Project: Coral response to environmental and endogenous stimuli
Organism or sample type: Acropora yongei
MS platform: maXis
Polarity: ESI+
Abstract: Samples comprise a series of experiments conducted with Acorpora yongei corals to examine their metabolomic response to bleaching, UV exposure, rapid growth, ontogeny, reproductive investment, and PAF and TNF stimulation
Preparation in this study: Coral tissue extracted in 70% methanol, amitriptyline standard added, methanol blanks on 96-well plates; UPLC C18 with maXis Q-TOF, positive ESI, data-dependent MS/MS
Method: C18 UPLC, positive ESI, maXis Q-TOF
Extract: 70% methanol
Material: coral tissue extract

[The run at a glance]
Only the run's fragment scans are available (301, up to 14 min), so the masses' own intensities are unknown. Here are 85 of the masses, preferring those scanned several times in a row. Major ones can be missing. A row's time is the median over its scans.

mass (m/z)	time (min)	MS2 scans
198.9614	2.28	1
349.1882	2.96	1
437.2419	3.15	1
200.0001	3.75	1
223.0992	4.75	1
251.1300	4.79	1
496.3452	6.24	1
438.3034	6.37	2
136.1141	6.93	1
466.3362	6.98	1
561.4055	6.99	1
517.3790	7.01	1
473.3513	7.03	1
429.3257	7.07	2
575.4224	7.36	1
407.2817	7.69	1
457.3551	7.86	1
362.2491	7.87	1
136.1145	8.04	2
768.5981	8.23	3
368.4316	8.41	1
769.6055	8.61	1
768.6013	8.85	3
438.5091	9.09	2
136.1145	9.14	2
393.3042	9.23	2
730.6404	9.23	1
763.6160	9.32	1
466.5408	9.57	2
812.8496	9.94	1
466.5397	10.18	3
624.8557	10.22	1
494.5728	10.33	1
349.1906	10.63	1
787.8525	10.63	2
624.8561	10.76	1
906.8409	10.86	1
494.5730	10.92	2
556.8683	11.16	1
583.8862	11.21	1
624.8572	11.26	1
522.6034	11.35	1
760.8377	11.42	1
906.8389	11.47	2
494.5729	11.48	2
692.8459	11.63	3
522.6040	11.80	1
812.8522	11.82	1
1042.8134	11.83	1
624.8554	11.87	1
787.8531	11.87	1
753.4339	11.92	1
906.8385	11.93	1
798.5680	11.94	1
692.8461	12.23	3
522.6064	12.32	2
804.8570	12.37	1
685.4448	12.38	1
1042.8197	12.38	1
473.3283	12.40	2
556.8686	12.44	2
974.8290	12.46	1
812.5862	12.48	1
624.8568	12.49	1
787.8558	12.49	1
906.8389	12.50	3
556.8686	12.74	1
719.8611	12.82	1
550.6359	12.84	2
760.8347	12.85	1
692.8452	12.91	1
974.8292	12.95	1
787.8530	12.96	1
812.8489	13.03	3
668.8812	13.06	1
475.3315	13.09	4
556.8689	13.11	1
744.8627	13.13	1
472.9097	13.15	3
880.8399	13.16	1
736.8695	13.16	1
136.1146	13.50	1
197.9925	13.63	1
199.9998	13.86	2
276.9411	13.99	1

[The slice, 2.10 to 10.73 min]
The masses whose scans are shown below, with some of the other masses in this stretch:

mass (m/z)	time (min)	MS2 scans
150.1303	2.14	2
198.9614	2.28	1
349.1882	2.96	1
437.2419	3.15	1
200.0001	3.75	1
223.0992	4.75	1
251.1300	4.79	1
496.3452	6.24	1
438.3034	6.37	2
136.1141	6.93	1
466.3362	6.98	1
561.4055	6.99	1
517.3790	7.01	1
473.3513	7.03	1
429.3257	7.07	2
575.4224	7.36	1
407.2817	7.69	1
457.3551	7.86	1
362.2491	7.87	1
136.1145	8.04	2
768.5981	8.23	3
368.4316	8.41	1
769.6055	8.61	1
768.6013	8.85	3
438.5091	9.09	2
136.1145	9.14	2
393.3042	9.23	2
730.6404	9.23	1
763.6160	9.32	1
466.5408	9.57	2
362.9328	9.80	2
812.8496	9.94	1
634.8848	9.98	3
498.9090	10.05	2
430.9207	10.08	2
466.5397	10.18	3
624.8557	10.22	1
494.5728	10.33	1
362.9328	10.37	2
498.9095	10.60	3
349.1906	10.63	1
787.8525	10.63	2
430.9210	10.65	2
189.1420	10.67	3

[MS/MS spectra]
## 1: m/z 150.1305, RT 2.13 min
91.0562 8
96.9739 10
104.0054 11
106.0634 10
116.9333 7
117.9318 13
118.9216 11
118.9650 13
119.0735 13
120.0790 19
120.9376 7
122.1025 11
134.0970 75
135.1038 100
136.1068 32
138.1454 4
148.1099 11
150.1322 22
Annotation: Tentative composition C10H16N+. (p = 0.90).
Peak formulas, by exact mass: m/z 106.0634 C7H8N+ (loss of C3H8); m/z 120.0790 C8H10N+ (loss of C2H6); m/z 134.0970 C9H12N+ (loss of CH4)

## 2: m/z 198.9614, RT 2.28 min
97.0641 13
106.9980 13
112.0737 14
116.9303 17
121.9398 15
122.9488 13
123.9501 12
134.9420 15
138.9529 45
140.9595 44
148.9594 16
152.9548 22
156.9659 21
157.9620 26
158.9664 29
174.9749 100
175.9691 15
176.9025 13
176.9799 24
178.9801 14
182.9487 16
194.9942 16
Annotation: Likely inorganic or metal-containing ion. (p = 0.80)

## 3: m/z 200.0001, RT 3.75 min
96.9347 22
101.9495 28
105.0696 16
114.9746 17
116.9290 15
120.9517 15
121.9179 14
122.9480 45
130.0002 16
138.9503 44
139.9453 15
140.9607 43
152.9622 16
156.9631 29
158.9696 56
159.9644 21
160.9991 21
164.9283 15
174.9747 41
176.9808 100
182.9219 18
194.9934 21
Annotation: Likely inorganic or metal-containing ion. A better scan would help confirm this. (p = 0.71)

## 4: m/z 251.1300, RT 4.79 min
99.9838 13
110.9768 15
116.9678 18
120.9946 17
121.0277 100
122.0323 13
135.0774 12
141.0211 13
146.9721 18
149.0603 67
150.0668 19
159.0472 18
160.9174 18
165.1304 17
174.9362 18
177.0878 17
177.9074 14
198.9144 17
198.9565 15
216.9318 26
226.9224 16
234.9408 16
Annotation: Tentative composition C14H19O4+. Much of the strong signal is not assigned to this ion.

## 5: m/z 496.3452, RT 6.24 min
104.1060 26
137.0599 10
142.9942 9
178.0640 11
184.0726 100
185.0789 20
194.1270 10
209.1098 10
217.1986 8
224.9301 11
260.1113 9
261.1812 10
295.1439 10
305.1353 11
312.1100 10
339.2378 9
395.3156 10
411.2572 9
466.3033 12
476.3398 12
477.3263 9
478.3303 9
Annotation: Tentative composition C24H51NO7P+. A better scan would help confirm this. (p = 0.89).
Peak formulas, by exact mass: m/z 104.1060 C5H14NO+; m/z 137.0599 C8H9O2+; m/z 184.0726 C5H15NO4P+; m/z 185.0789 C9H13O4+; m/z 395.3156 C24H43O4+; m/z 478.3303 C24H49NO6P+ (loss of H2O)

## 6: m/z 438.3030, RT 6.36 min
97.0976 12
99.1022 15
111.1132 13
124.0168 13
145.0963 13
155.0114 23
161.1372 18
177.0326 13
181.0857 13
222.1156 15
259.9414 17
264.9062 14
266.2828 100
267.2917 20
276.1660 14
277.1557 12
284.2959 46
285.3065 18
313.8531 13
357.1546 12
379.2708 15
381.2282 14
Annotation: Tentative composition C21H45NO6P+. A better scan would help confirm this.

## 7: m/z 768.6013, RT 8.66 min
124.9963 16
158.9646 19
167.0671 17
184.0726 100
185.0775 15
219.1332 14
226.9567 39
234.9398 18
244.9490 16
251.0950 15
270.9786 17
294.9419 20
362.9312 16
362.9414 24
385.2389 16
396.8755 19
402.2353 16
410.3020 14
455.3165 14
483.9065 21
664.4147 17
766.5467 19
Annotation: Tentative composition C44H83NO7P+. A better scan would help confirm this. Much of the strong signal is not assigned to this ion.

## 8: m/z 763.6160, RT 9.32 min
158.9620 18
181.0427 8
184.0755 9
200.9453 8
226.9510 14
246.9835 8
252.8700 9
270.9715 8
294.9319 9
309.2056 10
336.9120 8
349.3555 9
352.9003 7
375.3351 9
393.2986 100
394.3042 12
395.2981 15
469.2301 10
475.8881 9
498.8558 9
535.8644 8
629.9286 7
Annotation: Tentative composition C44H84NaO8+. A better scan would help confirm this. (p = 0.55)

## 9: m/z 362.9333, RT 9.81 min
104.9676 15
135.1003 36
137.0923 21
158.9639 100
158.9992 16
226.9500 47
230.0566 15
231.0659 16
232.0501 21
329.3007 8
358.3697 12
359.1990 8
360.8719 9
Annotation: Likely inorganic or metal-containing ion. A better scan would help confirm this. (p = 0.75)

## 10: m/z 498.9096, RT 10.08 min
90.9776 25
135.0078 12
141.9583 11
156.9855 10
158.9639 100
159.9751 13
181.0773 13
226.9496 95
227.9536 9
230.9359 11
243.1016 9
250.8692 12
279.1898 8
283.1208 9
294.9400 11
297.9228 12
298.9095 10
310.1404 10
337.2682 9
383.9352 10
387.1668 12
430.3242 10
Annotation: Likely inorganic or metal-containing ion. A better scan would help confirm this. (p = 0.66)

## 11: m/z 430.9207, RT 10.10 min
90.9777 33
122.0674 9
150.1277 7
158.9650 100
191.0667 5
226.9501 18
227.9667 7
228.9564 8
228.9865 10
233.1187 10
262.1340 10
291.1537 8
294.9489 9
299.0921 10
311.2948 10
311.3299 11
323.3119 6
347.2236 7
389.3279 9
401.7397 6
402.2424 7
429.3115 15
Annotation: Likely inorganic or metal-containing ion. A better scan would help confirm this. (p = 0.68)

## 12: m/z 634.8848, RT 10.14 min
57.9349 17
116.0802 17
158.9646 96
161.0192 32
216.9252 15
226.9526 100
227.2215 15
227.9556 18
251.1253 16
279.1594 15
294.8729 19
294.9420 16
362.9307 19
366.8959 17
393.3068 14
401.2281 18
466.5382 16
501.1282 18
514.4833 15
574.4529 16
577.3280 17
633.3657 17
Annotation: Likely inorganic or metal-containing ion. A better scan would help confirm this. (p = 0.72)

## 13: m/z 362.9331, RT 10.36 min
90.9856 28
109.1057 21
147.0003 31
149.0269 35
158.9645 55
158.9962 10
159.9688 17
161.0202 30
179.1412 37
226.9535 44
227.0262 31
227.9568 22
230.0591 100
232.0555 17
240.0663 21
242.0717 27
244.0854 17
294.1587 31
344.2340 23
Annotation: Likely inorganic or metal-containing ion. A better scan would help confirm this. (p = 0.74)

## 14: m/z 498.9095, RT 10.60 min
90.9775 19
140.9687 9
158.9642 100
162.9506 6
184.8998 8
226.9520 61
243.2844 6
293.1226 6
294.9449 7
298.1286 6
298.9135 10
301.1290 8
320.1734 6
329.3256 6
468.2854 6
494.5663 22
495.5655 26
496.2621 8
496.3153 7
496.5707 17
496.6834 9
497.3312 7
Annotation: Likely inorganic or metal-containing ion. A better scan would help confirm this. (p = 0.57)

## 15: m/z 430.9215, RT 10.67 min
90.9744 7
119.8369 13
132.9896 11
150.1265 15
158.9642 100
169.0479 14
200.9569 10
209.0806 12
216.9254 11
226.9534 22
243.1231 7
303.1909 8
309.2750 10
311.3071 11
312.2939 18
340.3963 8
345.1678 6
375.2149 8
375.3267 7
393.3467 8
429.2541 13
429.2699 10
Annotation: Likely inorganic or metal-containing ion. A better scan would help confirm this. (p = 0.71)

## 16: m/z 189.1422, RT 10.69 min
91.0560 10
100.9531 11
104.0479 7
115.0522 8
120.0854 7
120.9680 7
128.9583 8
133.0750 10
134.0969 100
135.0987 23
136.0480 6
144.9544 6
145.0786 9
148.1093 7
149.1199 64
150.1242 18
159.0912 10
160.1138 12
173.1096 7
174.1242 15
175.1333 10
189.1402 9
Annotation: Likely formula C12H16N2 ([M+H]+, ion C12H17N2+). (p = 0.83).
Peak formulas, by exact mass: m/z 91.0560 C7H7+ (loss of C5H10N2); m/z 104.0479 C7H6N+ (loss of C5H11N); m/z 133.0750 C8H9N2+ (loss of C4H8); m/z 134.0969 C9H12N+ (loss of C3H5N); m/z 159.0912 C10H11N2+ (loss of C2H6); m/z 160.1138 C11H14N+ (loss of CH3N); m/z 189.1402 C12H17N2+ precursor

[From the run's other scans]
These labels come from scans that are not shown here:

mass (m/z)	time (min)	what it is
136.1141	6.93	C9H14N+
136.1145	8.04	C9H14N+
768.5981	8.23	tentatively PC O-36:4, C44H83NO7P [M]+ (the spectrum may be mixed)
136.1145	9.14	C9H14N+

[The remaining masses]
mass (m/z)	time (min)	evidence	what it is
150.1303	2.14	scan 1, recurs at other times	tentatively C10H16N+ (perhaps background, or a peak's tail)
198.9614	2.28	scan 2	probably an inorganic or metal-containing ion
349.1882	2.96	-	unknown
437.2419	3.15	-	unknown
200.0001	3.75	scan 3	probably an inorganic or metal-containing ion
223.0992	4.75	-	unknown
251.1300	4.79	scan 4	tentatively C14H19O4+ (the spectrum may be mixed)
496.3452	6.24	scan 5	tentatively C24H51NO7P+
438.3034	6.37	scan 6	tentatively C21H45NO6P+
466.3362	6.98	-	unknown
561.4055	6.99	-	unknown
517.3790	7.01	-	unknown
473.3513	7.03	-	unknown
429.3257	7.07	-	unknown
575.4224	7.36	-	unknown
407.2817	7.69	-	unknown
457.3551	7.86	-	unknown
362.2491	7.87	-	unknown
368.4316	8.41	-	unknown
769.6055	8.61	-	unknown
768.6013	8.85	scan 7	tentatively C44H83NO7P+ (the spectrum may be mixed)
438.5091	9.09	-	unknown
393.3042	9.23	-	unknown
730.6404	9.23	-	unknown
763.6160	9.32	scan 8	tentatively C44H84NaO8+
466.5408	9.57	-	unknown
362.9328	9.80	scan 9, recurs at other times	probably an inorganic or metal-containing ion (perhaps background, or a peak's tail)
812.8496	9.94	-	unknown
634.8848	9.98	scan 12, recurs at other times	probably an inorganic or metal-containing ion (perhaps background, or a peak's tail)
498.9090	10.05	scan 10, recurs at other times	probably an inorganic or metal-containing ion (perhaps background, or a peak's tail)
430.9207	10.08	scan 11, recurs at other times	probably an inorganic or metal-containing ion (perhaps background, or a peak's tail)
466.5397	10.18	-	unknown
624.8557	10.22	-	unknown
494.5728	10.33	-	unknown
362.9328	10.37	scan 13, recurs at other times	probably an inorganic or metal-containing ion (perhaps background, or a peak's tail)
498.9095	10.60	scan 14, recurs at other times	probably an inorganic or metal-containing ion (perhaps background, or a peak's tail)
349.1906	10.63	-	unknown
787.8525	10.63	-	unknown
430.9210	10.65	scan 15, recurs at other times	probably an inorganic or metal-containing ion (perhaps background, or a peak's tail)
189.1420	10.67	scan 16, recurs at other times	probably C12H16N2 [M+H]+ (perhaps background, or a peak's tail)